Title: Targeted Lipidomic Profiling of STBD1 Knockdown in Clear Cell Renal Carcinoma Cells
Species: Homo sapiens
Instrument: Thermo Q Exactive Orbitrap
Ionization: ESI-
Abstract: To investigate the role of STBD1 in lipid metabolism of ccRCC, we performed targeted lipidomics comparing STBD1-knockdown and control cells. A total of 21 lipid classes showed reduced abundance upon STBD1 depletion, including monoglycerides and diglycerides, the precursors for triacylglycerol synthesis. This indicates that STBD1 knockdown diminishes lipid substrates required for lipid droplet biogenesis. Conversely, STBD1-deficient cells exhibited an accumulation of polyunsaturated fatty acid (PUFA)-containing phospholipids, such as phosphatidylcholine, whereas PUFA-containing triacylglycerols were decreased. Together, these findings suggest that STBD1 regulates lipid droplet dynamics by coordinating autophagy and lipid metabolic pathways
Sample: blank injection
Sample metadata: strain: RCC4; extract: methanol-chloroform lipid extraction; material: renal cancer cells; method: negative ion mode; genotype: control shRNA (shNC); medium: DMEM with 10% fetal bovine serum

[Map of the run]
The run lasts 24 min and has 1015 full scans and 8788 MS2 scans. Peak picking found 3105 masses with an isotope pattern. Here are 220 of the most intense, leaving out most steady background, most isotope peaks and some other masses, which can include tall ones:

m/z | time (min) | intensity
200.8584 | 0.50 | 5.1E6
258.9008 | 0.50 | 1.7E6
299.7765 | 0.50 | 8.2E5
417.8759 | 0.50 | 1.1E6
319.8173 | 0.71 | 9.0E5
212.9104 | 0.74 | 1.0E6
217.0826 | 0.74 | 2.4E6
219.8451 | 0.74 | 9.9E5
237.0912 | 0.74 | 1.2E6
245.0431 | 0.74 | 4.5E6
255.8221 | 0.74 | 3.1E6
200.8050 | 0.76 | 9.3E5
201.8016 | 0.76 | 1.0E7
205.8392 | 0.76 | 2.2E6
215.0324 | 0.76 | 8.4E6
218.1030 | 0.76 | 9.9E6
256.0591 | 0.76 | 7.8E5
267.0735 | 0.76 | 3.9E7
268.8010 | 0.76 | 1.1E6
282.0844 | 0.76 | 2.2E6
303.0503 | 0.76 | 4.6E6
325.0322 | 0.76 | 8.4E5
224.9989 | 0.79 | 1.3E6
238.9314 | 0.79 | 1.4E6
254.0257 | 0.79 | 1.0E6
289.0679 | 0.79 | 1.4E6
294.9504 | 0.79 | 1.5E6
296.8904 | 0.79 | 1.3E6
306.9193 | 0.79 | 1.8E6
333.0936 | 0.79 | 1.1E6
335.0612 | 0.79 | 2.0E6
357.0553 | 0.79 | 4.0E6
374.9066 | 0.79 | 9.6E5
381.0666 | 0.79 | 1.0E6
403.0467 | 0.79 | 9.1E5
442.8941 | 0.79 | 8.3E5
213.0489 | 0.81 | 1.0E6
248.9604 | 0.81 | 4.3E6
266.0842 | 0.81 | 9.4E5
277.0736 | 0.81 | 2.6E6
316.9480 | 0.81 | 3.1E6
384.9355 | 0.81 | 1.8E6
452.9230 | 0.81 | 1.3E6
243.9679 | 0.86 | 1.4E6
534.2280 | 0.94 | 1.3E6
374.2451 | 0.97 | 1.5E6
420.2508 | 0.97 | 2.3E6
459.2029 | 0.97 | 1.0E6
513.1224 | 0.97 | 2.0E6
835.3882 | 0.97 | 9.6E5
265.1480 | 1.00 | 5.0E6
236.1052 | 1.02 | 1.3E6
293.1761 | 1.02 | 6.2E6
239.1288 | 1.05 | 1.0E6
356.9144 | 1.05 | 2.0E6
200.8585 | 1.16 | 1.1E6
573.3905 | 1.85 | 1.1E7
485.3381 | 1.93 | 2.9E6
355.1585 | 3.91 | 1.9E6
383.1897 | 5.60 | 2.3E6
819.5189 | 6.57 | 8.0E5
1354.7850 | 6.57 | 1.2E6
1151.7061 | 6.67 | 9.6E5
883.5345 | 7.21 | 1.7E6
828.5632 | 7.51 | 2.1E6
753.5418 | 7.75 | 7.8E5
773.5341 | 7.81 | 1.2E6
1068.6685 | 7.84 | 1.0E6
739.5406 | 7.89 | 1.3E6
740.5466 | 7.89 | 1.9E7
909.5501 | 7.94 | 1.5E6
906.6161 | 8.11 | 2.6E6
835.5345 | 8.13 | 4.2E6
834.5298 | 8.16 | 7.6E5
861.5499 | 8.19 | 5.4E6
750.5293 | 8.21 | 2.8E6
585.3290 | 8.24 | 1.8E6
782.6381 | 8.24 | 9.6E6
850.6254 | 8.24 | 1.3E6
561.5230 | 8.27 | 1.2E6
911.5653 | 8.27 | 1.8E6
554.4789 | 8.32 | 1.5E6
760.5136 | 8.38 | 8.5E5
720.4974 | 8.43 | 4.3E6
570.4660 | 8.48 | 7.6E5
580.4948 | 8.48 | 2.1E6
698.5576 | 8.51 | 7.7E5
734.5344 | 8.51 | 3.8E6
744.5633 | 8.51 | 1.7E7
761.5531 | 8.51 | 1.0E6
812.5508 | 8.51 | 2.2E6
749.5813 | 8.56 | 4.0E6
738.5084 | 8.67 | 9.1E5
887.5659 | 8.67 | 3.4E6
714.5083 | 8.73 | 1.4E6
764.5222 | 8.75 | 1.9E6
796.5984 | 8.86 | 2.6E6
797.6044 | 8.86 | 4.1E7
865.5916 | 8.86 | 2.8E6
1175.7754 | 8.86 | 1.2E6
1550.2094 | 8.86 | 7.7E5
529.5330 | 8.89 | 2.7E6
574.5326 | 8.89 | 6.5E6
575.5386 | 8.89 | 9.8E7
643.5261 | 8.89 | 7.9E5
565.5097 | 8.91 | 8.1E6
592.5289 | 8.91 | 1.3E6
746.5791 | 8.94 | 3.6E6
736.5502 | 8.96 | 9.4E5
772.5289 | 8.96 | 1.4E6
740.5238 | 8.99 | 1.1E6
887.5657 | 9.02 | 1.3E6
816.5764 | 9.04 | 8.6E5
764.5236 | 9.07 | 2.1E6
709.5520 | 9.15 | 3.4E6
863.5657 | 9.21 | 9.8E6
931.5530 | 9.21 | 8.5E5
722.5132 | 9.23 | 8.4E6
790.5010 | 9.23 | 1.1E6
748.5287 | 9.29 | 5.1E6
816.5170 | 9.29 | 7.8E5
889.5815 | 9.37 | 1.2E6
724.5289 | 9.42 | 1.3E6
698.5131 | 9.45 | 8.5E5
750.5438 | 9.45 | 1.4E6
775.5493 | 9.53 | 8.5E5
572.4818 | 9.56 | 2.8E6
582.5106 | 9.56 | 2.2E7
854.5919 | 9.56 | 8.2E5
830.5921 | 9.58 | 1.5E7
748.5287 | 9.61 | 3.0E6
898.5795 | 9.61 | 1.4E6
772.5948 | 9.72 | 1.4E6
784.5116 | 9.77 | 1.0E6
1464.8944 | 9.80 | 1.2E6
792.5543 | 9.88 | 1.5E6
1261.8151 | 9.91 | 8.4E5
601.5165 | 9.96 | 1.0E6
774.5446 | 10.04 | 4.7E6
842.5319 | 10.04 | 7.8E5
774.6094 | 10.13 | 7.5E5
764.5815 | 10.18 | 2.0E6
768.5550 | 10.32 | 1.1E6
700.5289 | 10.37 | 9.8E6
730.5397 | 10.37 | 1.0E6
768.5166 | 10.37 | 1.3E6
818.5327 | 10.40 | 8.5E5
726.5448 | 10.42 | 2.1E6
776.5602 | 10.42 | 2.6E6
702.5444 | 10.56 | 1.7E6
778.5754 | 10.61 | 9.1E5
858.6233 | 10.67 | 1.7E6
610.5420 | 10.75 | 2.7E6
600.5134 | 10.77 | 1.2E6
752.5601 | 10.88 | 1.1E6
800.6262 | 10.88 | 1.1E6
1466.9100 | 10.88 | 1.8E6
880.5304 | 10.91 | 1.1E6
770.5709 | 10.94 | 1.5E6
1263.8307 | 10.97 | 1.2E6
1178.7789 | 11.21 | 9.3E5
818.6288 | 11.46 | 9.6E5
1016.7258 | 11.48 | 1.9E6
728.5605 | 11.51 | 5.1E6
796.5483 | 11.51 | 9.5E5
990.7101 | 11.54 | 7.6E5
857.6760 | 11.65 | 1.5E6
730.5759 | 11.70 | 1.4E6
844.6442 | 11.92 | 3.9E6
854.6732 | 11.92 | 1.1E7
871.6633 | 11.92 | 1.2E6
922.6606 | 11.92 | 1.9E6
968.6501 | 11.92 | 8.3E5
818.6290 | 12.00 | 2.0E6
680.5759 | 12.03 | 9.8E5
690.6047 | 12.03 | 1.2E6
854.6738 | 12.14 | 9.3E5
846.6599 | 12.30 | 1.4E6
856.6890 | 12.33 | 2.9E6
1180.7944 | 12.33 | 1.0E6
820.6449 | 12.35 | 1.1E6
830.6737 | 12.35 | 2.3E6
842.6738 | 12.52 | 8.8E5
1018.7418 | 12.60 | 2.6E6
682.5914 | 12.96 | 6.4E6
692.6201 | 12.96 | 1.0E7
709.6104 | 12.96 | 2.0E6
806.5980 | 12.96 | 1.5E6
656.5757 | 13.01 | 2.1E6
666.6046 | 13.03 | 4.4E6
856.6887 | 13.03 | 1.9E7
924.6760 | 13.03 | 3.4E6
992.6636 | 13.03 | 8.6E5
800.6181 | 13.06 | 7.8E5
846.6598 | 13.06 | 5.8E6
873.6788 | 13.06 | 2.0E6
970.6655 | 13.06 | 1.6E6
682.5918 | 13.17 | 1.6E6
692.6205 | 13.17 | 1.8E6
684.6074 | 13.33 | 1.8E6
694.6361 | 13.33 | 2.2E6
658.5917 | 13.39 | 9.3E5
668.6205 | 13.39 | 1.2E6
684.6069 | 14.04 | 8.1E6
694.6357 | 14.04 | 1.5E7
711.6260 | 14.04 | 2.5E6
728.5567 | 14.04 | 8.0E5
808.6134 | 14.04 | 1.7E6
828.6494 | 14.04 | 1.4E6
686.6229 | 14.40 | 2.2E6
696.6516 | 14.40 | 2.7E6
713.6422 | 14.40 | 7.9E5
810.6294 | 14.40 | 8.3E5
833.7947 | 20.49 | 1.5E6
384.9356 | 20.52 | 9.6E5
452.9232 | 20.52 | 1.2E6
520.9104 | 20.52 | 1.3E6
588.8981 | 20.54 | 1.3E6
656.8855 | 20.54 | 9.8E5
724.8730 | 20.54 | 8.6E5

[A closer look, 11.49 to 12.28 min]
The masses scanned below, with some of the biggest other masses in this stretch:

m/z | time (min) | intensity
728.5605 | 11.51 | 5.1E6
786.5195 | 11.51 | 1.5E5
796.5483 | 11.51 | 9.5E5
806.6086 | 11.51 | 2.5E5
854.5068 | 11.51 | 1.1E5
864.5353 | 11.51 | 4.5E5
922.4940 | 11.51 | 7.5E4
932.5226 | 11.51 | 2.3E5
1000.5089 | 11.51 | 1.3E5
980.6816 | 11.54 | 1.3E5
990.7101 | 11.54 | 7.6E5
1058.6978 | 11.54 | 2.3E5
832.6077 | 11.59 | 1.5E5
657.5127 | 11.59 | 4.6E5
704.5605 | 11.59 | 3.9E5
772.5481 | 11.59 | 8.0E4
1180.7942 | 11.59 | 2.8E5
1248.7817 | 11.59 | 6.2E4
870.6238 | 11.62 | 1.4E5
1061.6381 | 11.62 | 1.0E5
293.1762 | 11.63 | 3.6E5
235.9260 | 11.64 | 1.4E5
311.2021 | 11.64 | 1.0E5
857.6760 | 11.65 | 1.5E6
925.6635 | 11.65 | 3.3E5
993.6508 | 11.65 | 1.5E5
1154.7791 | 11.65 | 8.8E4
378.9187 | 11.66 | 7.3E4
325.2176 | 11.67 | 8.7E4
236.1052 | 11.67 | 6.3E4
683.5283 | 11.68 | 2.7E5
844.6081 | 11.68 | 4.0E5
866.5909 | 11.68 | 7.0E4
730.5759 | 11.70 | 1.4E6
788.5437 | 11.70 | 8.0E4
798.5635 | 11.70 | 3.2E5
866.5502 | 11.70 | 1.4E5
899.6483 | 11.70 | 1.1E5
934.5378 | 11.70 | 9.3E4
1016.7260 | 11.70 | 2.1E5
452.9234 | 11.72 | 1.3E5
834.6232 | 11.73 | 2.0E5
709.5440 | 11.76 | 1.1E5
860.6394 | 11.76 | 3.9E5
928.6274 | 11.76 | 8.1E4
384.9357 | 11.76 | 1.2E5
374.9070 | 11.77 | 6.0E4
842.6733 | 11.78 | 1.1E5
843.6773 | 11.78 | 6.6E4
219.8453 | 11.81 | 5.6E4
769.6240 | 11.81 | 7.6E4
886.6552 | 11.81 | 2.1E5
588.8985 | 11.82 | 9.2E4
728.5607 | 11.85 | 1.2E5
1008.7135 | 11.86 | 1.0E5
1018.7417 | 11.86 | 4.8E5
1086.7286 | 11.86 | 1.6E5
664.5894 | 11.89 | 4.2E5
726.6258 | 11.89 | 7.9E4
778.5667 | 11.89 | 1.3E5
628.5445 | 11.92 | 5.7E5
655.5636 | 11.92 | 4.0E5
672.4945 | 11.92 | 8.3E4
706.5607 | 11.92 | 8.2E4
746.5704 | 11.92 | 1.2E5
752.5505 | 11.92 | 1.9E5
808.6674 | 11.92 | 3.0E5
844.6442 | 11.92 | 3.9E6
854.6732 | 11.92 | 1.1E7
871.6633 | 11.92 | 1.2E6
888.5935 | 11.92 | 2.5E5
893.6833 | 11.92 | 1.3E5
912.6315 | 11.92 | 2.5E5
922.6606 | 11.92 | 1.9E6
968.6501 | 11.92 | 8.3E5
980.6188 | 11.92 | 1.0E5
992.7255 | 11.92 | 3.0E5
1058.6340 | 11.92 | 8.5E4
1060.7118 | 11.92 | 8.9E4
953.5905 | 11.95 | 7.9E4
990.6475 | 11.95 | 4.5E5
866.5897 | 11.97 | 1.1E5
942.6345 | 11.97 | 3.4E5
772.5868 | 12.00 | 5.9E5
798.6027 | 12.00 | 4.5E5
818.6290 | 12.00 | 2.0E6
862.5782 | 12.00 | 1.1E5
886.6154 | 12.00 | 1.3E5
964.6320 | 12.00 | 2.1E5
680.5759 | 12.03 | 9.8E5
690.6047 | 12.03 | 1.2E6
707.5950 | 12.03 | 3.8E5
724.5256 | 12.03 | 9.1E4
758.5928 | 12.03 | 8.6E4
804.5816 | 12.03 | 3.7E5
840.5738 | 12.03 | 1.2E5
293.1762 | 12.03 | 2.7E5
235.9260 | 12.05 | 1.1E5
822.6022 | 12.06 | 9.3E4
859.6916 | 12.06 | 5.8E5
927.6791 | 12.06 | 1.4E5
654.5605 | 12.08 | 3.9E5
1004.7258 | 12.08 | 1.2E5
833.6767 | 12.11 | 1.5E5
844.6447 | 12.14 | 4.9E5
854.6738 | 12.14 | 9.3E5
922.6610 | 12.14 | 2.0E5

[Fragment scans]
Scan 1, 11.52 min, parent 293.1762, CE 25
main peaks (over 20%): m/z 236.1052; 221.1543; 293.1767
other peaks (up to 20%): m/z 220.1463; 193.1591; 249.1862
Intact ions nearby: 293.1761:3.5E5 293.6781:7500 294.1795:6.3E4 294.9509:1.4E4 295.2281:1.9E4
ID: Composition C17H25O4-; not identified further.
Assigned peaks:
293.1767 = C17H25O4- (precursor)
249.1862 = C16H25O2- loss of CO2
236.1052 = C13H16O4-•
221.1543 = C14H21O2- loss of C3H4O2
220.1463 = C14H20O2-•
193.1591 = C13H21O-

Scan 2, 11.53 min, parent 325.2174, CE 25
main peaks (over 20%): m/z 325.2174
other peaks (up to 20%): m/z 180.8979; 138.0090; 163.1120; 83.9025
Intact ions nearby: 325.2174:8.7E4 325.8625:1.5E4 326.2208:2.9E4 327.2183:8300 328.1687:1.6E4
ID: Ion formula probably C22H29O2-.

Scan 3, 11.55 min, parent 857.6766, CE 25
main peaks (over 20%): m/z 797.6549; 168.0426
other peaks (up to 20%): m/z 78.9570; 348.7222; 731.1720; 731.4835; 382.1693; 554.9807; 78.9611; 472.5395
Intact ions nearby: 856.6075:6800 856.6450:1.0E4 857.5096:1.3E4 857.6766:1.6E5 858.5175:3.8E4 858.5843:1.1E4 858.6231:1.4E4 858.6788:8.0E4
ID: Level 3: SM 42:2;O2 | C47H93N2O6P | [M+HCOO]-.
Assigned peaks:
797.6549 = C46H90N2O6P- loss of C2H4O2
168.0426 = C4H11NO4P-

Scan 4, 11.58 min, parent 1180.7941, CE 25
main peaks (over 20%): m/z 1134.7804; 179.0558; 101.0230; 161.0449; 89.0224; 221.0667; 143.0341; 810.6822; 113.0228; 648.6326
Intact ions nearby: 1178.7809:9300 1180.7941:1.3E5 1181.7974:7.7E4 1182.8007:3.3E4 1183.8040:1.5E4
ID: Composition C61H114NO20-; not identified further.

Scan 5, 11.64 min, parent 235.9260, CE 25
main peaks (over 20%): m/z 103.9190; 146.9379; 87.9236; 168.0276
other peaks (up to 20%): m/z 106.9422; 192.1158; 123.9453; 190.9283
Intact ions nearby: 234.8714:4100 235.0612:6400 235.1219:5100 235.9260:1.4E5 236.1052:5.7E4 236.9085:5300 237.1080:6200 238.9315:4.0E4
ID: Reads as inorganic or metal-containing ion.

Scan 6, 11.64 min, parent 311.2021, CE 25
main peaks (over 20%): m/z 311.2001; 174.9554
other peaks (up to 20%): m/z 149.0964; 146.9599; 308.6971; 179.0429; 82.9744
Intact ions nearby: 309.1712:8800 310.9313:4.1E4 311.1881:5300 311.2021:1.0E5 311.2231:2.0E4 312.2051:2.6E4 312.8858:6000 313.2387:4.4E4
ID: Ion formula probably C21H27O2-.

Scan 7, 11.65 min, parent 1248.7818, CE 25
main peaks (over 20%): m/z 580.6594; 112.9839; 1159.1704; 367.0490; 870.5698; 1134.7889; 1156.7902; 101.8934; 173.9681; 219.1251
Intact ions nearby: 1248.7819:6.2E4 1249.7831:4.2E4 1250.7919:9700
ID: Ion formula probably C62H115NNaO22-. Another ion of the same compound would help confirm this. Some main peaks are unassigned, so the spectrum may be mixed.

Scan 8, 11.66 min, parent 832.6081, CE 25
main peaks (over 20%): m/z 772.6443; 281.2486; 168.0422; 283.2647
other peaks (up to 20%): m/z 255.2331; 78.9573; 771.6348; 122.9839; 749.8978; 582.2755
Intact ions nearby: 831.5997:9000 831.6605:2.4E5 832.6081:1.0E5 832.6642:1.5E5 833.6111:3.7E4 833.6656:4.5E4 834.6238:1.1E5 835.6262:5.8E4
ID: Ion formula probably C45H87NO10P-. Some main peaks are unassigned, so the spectrum may be mixed. The spectrum may be mixed.

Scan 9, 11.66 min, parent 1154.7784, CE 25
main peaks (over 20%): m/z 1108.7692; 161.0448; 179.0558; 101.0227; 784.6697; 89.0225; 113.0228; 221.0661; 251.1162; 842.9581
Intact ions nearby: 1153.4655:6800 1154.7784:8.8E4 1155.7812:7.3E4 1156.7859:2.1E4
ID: Composition C59H112NO20-; not identified further.

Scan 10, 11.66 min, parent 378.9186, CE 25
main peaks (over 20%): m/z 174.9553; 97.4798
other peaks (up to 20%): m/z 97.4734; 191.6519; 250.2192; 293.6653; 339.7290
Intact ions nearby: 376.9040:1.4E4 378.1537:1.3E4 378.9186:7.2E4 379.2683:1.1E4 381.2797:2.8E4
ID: Reads as inorganic or metal-containing ion. This scan alone may not settle the call.

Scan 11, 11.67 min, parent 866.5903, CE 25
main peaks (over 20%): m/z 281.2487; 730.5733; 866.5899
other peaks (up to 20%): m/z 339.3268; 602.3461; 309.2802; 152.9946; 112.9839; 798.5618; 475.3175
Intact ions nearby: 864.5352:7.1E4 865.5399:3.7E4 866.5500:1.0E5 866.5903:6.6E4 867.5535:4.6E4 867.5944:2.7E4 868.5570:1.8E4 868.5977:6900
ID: Probably PS 40:1, C46H88NO10P, as [M+Na-2H]-. Another ion of the same compound would help confirm this. The spectrum may be mixed.
Assigned peaks:
866.5899 = C46H86NNaO10P- (precursor)
798.5618 = C42H82NNaO9P- loss of C4H4O
602.3461 = C30H53NO9P-
475.3175 = C23H49NaO6P-
339.3268 = C22H43O2-
309.2802 = C20H37O2-
281.2487 = C18H33O2-

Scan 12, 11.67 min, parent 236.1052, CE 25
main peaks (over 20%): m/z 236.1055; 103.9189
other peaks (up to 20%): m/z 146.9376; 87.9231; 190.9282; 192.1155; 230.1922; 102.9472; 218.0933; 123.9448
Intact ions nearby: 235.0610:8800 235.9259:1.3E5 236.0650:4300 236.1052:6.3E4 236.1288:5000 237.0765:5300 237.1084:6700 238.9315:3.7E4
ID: Reads as inorganic or metal-containing ion. The spectrum may be mixed.

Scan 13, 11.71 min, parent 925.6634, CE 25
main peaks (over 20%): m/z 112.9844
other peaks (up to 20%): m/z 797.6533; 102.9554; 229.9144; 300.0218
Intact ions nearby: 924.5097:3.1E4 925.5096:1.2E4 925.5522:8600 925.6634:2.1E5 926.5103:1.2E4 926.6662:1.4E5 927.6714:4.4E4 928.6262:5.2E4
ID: Elutes with scan 3, and together they fit one molecule, C47H93N2O6P, as [M+HCOO]- there and [M+HCOO+HCOONa]- here. That would make the ion C49H95N2NaO10P-.

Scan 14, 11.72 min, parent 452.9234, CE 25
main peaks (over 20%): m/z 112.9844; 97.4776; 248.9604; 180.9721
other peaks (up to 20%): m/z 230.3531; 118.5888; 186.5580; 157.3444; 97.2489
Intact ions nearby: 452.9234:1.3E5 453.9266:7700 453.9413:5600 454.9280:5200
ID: Reads as inorganic or metal-containing ion.

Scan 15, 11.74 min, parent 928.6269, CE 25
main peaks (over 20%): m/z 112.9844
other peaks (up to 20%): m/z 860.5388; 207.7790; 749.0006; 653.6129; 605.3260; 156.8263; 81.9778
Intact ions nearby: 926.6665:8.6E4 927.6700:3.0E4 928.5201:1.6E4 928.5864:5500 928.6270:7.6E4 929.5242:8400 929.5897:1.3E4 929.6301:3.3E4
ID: Ion formula probably C48H92NNaO12P-. Another ion of the same compound would help confirm this.

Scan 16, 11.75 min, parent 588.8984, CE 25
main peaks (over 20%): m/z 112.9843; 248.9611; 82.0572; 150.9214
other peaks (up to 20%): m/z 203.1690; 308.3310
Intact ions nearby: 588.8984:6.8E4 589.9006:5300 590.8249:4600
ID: Reads as inorganic or metal-containing ion.

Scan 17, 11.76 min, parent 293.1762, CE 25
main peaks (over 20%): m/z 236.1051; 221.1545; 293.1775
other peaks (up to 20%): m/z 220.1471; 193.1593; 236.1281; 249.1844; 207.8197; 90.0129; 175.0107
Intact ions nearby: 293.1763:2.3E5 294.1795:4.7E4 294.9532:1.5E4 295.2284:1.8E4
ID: Composition C17H25O4-; not identified further.
Assigned peaks:
293.1775 = C17H25O4- (precursor)
236.1051 = C13H16O4-•
221.1545 = C14H21O2- loss of C3H4O2
220.1471 = C14H20O2-•
193.1593 = C13H21O-

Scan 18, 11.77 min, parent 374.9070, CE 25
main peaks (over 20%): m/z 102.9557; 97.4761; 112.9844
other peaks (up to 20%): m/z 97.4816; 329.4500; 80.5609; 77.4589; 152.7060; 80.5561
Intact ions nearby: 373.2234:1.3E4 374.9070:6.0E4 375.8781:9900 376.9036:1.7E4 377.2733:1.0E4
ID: Probably not a sample metabolite as such: salt cluster ion, C5H5O10ClNa5-.

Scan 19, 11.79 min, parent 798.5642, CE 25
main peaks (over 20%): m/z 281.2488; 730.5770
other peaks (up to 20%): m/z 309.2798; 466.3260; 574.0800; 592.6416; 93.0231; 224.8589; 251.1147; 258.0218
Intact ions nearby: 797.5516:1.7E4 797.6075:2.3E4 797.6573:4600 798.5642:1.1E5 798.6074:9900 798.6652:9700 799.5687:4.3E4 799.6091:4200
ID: Probably PE O-36:1, C41H82NO7P, as [M-H+HCOONa]-. Another ion of the same compound would help confirm this.
Assigned peaks:
730.5770 = C41H81NO7P- loss of CHNaO2
592.6416 = C40H82NO-
309.2798 = C20H37O2-
281.2488 = C18H33O2-

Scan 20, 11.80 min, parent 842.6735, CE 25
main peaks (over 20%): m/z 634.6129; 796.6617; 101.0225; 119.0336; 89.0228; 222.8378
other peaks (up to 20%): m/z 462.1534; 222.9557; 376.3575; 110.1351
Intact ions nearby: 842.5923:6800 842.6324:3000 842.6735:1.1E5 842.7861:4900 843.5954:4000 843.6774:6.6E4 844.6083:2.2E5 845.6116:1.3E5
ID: Composition C48H92NO10-; not identified further. This scan alone may not settle the call.

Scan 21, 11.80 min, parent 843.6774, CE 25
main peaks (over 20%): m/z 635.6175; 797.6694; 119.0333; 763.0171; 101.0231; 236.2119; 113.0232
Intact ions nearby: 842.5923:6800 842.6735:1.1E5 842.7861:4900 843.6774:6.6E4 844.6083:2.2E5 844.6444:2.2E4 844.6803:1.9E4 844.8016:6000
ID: Ion formula probably C48H92NO10-. What was isolated is the M+1 isotope of that ion.

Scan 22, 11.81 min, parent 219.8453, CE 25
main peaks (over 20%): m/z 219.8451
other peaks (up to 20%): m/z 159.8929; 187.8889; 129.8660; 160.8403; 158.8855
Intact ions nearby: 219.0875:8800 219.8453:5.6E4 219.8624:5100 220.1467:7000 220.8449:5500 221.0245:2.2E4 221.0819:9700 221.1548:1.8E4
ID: Reads as inorganic or metal-containing ion.

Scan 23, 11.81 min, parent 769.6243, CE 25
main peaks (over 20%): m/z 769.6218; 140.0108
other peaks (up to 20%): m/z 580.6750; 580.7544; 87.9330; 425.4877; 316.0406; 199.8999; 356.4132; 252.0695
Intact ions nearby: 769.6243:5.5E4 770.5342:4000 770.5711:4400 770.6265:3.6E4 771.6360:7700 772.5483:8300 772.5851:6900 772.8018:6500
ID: Ion formula probably C44H86N2O6P-. This scan alone may not settle the call.

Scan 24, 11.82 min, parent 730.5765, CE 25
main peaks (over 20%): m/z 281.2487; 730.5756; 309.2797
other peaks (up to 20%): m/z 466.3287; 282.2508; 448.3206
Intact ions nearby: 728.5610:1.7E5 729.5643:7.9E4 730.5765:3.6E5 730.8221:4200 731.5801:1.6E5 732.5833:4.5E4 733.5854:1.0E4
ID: Comes out with scan 19, and together they fit one molecule, C41H82NO7P, as [M-H+HCOONa]- there and [M-H]- here. So this ion is probably C41H81NO7P-.
Assigned peaks:
730.5756 = C41H81NO7P- (precursor)
309.2797 = C20H37O2-
281.2487 = C18H33O2-

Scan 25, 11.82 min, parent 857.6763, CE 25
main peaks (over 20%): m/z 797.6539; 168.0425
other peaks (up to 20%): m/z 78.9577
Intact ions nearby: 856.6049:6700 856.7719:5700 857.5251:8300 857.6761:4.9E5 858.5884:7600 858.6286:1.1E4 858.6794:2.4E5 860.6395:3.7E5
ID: [M+HCOO]- of SM 42:2;O2, C47H93N2O6P (rule-based lipid annotation).
Assigned peaks:
797.6539 = C46H90N2O6P- loss of C2H4O2
168.0425 = C4H11NO4P-

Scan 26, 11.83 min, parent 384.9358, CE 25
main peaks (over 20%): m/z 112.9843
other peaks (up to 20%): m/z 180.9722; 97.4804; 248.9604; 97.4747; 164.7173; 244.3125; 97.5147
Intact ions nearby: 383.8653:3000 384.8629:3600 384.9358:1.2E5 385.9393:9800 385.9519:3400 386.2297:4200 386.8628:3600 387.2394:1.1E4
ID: Probably not a sample metabolite as such: salt cluster ion, C6O6F9Na2-.

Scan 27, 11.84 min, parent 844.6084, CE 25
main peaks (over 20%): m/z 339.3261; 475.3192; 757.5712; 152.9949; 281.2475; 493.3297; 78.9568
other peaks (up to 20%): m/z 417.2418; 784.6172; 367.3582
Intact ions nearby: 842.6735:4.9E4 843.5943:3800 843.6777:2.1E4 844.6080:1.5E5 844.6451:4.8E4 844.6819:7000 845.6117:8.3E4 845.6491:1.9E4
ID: Fragments are those of a phosphatidylserine. Mass fits PS 40:1, C46H88NO10P, as [M-H]-.
Assigned peaks:
493.3297 = C25H50O7P-
475.3192 = C25H48O6P-
417.2418 = C21H38O6P-
367.3582 = C24H47O2-
339.3261 = C22H43O2-
152.9949 = C3H6O5P-

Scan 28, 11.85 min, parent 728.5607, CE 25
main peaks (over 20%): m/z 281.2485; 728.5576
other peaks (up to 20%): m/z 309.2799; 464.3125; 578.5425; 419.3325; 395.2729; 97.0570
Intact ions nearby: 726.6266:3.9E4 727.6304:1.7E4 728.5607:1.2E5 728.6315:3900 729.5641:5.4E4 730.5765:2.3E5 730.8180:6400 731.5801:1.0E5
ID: Ion C41H79NO7P-, likely [M-H]- of C41H80NO7P; structure open. Likely class: Glycerophospholipids.
Assigned peaks:
728.5576 = C41H79NO7P- (precursor)
309.2799 = C20H37O2-
281.2485 = C18H33O2-

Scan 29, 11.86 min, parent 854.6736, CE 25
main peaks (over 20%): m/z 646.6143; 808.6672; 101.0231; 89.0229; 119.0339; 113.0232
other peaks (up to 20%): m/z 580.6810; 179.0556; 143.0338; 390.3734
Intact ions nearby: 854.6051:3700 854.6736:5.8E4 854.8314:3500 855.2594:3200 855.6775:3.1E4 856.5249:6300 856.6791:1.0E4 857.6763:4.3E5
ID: Composition C49H92NO10-; not identified further.
Assigned peaks:
808.6672 = C48H90NO8- loss of CH2O2
646.6143 = C42H80NO3-
390.3734 = C26H48NO-
179.0556 = C6H11O6-

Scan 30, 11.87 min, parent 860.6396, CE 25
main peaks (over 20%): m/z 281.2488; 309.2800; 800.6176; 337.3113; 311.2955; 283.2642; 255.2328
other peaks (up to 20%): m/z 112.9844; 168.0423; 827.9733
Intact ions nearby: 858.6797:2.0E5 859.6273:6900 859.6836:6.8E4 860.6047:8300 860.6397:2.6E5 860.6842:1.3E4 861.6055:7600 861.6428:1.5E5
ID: phosphatidylcholine; PC 38:1; C46H90NO8P; [M+HCOO]-.
Assigned peaks:
800.6176 = C45H87NO8P- loss of C2H4O2
337.3113 = C22H41O2-
311.2955 = C20H39O2-
309.2800 = C20H37O2-
283.2642 = C18H35O2-
281.2488 = C18H33O2-
255.2328 = C16H31O2-
168.0423 = C4H11NO4P-

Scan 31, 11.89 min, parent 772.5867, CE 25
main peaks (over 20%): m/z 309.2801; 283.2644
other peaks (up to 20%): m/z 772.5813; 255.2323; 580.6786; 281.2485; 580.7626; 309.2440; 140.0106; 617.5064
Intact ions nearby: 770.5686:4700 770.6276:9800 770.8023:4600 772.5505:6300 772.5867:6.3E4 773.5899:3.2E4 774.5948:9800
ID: Fragments are those of a phosphatidylethanolamine. Mass fits PE 18:0_20:1, C43H84NO8P, as [M-H]-. Chain lengths come from the fragments; sn-positions and double-bond positions are open.
Assigned peaks:
772.5813 = C43H83NO8P- (precursor)
309.2801 = C20H37O2-
309.2440 = C19H33O3-
283.2644 = C18H35O2-
281.2485 = C18H33O2-
255.2323 = C16H31O2-

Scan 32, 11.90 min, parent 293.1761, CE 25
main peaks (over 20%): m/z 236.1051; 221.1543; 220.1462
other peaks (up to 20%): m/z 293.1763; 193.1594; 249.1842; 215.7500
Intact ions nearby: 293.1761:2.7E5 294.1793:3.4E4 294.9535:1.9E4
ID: Composition C17H25O4-; not identified further.
Assigned peaks:
293.1763 = C17H25O4- (precursor)
236.1051 = C13H16O4-•
221.1543 = C14H21O2- loss of C3H4O2
220.1462 = C14H20O2-•
193.1594 = C13H21O-

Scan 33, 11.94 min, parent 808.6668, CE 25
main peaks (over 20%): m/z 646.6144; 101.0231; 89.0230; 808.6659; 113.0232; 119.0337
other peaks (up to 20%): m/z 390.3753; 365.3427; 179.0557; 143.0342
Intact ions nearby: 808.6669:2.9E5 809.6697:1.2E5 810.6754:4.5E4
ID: Elutes with scan 29, and the two masses fit one molecule, C48H91NO8, as [M+HCOO]- there and [M-H]- here. Lipid HexCer 42:2;O2 (C48H91NO8, [M-H]-); chains and positions are not fixed.

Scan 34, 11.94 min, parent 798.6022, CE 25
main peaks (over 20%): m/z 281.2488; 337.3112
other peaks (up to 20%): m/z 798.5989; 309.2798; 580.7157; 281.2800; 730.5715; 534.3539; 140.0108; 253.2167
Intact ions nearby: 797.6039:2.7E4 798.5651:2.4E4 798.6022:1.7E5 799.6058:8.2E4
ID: Level 3: PE 40:2 | C45H86NO8P | [M-H]-.
Assigned peaks:
798.5989 = C45H85NO8P- (precursor)
337.3112 = C22H41O2-
309.2798 = C20H37O2-
281.2488 = C18H33O2-

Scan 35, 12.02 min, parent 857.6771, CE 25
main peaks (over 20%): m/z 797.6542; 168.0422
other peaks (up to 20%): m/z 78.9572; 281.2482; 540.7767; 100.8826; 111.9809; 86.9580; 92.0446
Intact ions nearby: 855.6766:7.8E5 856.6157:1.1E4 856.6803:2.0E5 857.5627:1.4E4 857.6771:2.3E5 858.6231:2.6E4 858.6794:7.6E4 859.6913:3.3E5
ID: [M+HCOO]- of SM 42:2;O2, C47H93N2O6P (rule-based lipid annotation).
Assigned peaks:
797.6542 = C46H90N2O6P- loss of C2H4O2
281.2482 = C18H33O2-
168.0422 = C4H11NO4P-

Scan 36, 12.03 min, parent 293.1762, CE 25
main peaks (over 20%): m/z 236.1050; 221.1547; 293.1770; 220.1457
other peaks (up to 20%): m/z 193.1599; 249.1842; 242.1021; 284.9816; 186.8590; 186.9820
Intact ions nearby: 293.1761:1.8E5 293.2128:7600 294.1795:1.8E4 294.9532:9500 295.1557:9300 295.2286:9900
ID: Ion C17H25O4-, likely [M-H]- of C17H26O4; structure open.
Ranked candidates for C17H26O4 [M-H]-:
CC(C)(C)C1=CC(O)(CCC(=O)O)C=C(C(C)(C)C)C1=O 36%
CCOC(=O)C1=CC(O)(C(C)(C)C)C(=O)C(C(C)(C)C)=C1 4%
(3,5-ditert-butyl-4-hydroxyphenyl) 3-hydroxypropanoate, CC(C)(C)c1cc(OC(=O)CCO)cc(C(C)(C)C)c1O 4%
something else 56%
Assigned peaks:
293.1770 = C17H25O4- (precursor)
236.1050 = C13H16O4-•
221.1547 = C14H21O2- loss of C3H4O2
193.1599 = C13H21O-

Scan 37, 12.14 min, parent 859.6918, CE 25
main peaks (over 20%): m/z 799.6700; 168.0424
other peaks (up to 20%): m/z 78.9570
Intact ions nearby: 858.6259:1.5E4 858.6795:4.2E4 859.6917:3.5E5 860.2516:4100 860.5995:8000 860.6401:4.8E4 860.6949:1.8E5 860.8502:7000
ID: [M+HCOO]- of SM 42:1;O2, C47H95N2O6P (rule-based lipid annotation).
Assigned peaks:
799.6700 = C46H92N2O6P- loss of C2H4O2
168.0424 = C4H11NO4P-

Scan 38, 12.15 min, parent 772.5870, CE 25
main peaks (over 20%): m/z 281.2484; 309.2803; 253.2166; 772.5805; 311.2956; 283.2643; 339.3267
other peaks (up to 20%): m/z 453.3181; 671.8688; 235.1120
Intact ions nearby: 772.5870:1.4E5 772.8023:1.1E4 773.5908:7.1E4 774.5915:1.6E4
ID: Composition C43H83NO8P-; not identified further. Likely class: Glycerophospholipids.
Assigned peaks:
772.5805 = C43H83NO8P- (precursor)
339.3267 = C22H43O2-
311.2956 = C20H39O2-
309.2803 = C20H37O2-
283.2643 = C18H35O2-
281.2484 = C18H33O2-
253.2166 = C16H29O2-
235.1120 = C17H15O-

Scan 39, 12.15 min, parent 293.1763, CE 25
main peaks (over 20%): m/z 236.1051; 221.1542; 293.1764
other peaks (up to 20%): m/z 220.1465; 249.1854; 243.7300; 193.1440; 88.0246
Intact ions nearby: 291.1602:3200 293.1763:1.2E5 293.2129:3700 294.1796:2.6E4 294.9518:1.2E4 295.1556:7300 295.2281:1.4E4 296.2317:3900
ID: Ion C17H25O4-, likely [M-H]- of C17H26O4; structure open.
Ranked candidates for C17H26O4 [M-H]-:
CC(C)(C)C1=CC(O)(CCC(=O)O)C=C(C(C)(C)C)C1=O 36%
CCOC(=O)C1=CC(O)(C(C)(C)C)C(=O)C(C(C)(C)C)=C1 4%
(3,5-ditert-butyl-4-hydroxyphenyl) 3-hydroxypropanoate, CC(C)(C)c1cc(OC(=O)CCO)cc(C(C)(C)C)c1O 4%
something else 56%
Assigned peaks:
293.1764 = C17H25O4- (precursor)
249.1854 = C16H25O2- loss of CO2
236.1051 = C13H16O4-•
221.1542 = C14H21O2- loss of C3H4O2
220.1465 = C14H20O2-•
193.1440 = C9H21O4-

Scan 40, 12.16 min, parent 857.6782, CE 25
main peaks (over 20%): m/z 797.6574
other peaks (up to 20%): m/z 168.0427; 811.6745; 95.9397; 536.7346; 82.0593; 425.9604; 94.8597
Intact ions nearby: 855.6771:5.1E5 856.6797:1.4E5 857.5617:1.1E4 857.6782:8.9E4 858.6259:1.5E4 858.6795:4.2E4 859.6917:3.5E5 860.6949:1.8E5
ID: sphingomyelin; SM 42:2;O2; C47H93N2O6P; [M+HCOO]-.
Assigned peaks:
168.0427 = C4H11NO4P-

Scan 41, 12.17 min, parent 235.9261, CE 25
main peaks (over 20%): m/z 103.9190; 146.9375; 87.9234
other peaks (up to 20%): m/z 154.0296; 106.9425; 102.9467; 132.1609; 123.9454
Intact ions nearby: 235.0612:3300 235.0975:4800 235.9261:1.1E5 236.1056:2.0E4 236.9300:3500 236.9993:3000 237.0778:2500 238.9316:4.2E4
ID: Reads as inorganic or metal-containing ion.

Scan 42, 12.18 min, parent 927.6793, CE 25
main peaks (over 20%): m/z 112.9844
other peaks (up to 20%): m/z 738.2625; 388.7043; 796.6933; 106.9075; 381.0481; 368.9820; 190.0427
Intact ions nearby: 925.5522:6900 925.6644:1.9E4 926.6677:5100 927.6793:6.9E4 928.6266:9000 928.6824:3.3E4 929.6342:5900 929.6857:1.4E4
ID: Comes out with scan 37, and the two masses fit one molecule, C47H95N2O6P, as [M+HCOO]- there and [M+HCOO+HCOONa]- here. The ion is then C49H97N2NaO10P-.

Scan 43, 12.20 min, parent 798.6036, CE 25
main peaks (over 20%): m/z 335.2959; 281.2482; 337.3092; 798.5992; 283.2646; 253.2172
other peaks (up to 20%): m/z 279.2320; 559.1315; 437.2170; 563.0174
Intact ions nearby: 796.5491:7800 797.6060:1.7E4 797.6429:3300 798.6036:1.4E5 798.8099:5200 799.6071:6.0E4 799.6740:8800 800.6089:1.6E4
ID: Ion C45H85NO8P-, likely [M-H]- of C45H86NO8P; structure open. Likely class: Glycerophospholipids.
Assigned peaks:
798.5992 = C45H85NO8P- (precursor)
335.2959 = C22H39O2-
283.2646 = C18H35O2-
281.2482 = C18H33O2-
279.2320 = C18H31O2-
253.2172 = C16H29O2-

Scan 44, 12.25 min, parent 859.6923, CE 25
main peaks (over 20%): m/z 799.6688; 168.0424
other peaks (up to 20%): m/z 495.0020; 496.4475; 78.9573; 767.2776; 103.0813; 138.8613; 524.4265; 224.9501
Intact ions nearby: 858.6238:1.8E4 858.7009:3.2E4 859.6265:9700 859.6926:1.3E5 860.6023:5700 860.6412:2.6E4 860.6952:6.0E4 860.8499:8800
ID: Level 3: SM 42:1;O2 | C47H95N2O6P | [M+HCOO]-.
Assigned peaks:
799.6688 = C46H92N2O6P- loss of C2H4O2
168.0424 = C4H11NO4P-

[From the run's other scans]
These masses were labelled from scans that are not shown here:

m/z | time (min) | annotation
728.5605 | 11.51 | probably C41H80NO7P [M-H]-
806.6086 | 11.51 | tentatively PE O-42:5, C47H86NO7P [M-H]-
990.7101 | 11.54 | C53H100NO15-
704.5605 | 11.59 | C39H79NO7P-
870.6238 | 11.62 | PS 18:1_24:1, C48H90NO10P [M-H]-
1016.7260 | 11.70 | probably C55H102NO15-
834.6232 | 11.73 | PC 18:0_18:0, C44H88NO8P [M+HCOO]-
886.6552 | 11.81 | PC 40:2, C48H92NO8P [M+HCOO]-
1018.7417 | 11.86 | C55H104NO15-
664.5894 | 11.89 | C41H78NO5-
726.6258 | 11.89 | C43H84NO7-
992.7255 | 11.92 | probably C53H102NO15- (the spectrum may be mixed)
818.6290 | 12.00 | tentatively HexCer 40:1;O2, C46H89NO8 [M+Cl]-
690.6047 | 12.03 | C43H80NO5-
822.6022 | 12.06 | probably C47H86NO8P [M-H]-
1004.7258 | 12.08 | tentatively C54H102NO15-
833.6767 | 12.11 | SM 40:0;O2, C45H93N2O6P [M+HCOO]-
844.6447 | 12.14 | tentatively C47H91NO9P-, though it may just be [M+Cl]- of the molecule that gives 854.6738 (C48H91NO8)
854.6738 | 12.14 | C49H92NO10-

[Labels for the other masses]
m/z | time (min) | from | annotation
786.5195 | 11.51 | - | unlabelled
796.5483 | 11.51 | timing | probably [M-H+HCOONa]- of the molecule that gives 728.5605 (C41H80NO7P)
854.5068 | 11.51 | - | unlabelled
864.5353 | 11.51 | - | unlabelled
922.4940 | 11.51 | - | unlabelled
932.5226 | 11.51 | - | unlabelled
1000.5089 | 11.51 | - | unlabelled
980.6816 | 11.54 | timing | probably [M+Cl]- of the molecule that gives 990.7101 (C52H99NO13)
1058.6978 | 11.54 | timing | probably [M+HCOO+HCOONa]- of the molecule that gives 990.7101 (C52H99NO13)
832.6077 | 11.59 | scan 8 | tentatively C45H87NO10P- (the spectrum may be mixed)
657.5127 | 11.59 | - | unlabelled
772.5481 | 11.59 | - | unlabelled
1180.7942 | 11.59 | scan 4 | probably C61H114NO20-
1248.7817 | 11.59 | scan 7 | tentatively C62H115NNaO22- (the spectrum may be mixed)
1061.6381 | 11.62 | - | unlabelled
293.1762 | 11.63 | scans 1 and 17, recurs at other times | C17H25O4- (perhaps background, or a peak's tail)
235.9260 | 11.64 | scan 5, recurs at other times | probably an inorganic or metal-containing ion (perhaps background, or a peak's tail)
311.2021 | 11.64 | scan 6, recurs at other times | tentatively C21H27O2- (perhaps background, or a peak's tail)
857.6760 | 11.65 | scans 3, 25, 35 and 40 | SM 42:2;O2, C47H93N2O6P [M+HCOO]-
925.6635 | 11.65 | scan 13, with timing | probably [M+HCOO+HCOONa]- of the molecule that gives 857.6760 (SM 42:2;O2)
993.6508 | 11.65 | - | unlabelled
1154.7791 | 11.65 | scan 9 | probably C59H112NO20-
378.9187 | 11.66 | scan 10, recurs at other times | probably an inorganic or metal-containing ion (perhaps background, or a peak's tail)
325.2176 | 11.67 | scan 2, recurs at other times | tentatively C22H29O2- (perhaps background, or a peak's tail)
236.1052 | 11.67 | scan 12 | probably an inorganic or metal-containing ion
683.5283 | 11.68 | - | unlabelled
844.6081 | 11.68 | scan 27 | PS 40:1, C46H88NO10P [M-H]-
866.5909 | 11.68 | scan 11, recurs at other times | likely PS 40:1, C46H88NO10P [M+Na-2H]- (the spectrum may be mixed) (perhaps background, or a peak's tail)
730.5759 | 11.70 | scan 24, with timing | probably [M-H]- of the molecule that gives 798.5635 (likely PE O-36:1)
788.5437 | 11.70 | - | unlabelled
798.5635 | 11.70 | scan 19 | likely PE O-36:1, C41H82NO7P [M-H+HCOONa]-
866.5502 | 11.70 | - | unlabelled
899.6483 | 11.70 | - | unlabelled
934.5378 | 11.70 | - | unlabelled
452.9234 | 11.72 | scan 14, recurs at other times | probably an inorganic or metal-containing ion (perhaps background, or a peak's tail)
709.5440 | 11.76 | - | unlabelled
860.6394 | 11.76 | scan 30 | PC 38:1, C46H90NO8P [M+HCOO]-
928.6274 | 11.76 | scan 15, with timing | probably [M+HCOO+HCOONa]- of the molecule that gives 860.6394 (PC 38:1)
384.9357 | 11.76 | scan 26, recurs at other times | probably a salt cluster ion (perhaps background, or a peak's tail)
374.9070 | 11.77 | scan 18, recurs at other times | probably a salt cluster ion (perhaps background, or a peak's tail)
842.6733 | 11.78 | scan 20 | probably C48H92NO10-
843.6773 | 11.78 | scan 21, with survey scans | probably an isotope peak of 842.6733
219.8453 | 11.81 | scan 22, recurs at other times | probably an inorganic or metal-containing ion (perhaps background, or a peak's tail)
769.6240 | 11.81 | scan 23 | tentatively C44H86N2O6P-
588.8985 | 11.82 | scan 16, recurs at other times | probably an inorganic or metal-containing ion (perhaps background, or a peak's tail)
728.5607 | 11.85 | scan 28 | probably C41H80NO7P [M-H]-
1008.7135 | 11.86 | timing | probably [M+Cl]- of the molecule that gives 1018.7417 (C54H103NO13)
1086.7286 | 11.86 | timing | probably [M+HCOO+HCOONa]- of the molecule that gives 1018.7417 (C54H103NO13)
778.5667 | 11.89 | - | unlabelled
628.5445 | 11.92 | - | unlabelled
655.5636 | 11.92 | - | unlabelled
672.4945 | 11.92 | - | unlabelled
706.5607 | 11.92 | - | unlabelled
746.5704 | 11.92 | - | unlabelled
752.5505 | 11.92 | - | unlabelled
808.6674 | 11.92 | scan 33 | likely HexCer 42:2;O2, C48H91NO8 [M-H]-
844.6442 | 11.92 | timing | probably [M+Cl]- of the molecule that gives 808.6674 (likely HexCer 42:2;O2)
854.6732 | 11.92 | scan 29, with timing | probably [M+HCOO]- of the molecule that gives 808.6674 (likely HexCer 42:2;O2)
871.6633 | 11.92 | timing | probably [M+NO3]- of the molecule that gives 808.6674 (likely HexCer 42:2;O2)
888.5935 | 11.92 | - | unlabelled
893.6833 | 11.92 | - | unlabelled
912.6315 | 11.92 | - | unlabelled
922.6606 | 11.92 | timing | probably [M+CF3COO]- of the molecule that gives 808.6674 (likely HexCer 42:2;O2)
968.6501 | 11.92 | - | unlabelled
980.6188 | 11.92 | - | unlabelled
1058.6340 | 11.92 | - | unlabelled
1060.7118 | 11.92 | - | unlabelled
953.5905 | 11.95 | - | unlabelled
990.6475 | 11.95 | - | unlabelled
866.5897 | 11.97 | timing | probably [M-H+HCOONa]- of the molecule that gives 798.6027 (PE 40:2)
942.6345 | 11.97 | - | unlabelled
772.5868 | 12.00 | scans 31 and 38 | PE 18:0_20:1, C43H84NO8P [M-H]-
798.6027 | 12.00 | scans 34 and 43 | PE 40:2, C45H86NO8P [M-H]-
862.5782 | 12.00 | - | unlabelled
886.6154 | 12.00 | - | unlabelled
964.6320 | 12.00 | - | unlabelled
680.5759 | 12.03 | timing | probably [M+Cl]- of the molecule that gives 690.6047 (C42H79NO3)
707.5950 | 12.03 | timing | probably [M+NO3]- of the molecule that gives 690.6047 (C42H79NO3)
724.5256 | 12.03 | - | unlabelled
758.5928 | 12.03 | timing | probably [M+HCOO+HCOONa]- of the molecule that gives 690.6047 (C42H79NO3)
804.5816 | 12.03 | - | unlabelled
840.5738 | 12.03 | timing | probably [M-H+HCOONa]- of the molecule that gives 772.5868 (PE 18:0_20:1)
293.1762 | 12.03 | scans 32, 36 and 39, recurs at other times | probably C17H26O4 [M-H]- (perhaps background, or a peak's tail)
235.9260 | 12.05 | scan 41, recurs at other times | probably an inorganic or metal-containing ion (perhaps background, or a peak's tail)
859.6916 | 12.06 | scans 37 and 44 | SM 42:1;O2, C47H95N2O6P [M+HCOO]-
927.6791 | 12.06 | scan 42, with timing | probably [M+HCOO+HCOONa]- of the molecule that gives 859.6916 (SM 42:1;O2)
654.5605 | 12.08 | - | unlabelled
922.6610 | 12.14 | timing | probably [M+HCOO+HCOONa]- of the molecule that gives 854.6738 (C48H91NO8)

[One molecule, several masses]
- At 11.51 min, 2 masses probably come from one molecule, C41H80NO7P: 728.5605 [M-H]- and 796.5483 [M-H+HCOONa]-.
- At 11.54 min, 3 masses probably come from one molecule, C52H99NO13: 990.7101 [M+HCOO]-, 980.6816 [M+Cl]- and 1058.6978 [M+HCOO+HCOONa]-.
- At 11.65 min, 2 masses probably come from one molecule, SM 42:2;O2 (C47H93N2O6P): 857.6760 [M+HCOO]- and 925.6635 [M+HCOO+HCOONa]-.
- At 11.70 min, 2 masses probably come from one molecule, likely PE O-36:1 (C41H82NO7P): 798.5635 [M-H+HCOONa]- and 730.5759 [M-H]-.
- At 11.76 min, 2 masses probably come from one molecule, PC 38:1 (C46H90NO8P): 860.6394 [M+HCOO]- and 928.6274 [M+HCOO+HCOONa]-.
- At 11.86 min, 3 masses probably come from one molecule, C54H103NO13: 1018.7417 [M+HCOO]-, 1008.7135 [M+Cl]- and 1086.7286 [M+HCOO+HCOONa]-.
- At 11.92 min, 5 masses probably come from one molecule, likely HexCer 42:2;O2 (C48H91NO8): 808.6674 [M-H]-, 854.6732 [M+HCOO]-, 844.6442 [M+Cl]-, 871.6633 [M+NO3]- and 922.6606 [M+CF3COO]-.
- At 12.00 min, 2 masses probably come from one molecule, PE 18:0_20:1 (C43H84NO8P): 772.5868 [M-H]- and 840.5738 [M-H+HCOONa]-.
- At 12.00 min, 2 masses probably come from one molecule, PE 40:2 (C45H86NO8P): 798.6027 [M-H]- and 866.5897 [M-H+HCOONa]-.
- At 12.03 min, 4 masses probably come from one molecule, C42H79NO3: 690.6047 [M+HCOO]-, 680.5759 [M+Cl]-, 707.5950 [M+NO3]- and 758.5928 [M+HCOO+HCOONa]-.
- At 12.06 min, 2 masses probably come from one molecule, SM 42:1;O2 (C47H95N2O6P): 859.6916 [M+HCOO]- and 927.6791 [M+HCOO+HCOONa]-.
- At 12.14 min, 2 masses probably come from one molecule, C48H91NO8: 854.6738 [M+HCOO]- and 922.6610 [M+HCOO+HCOONa]-.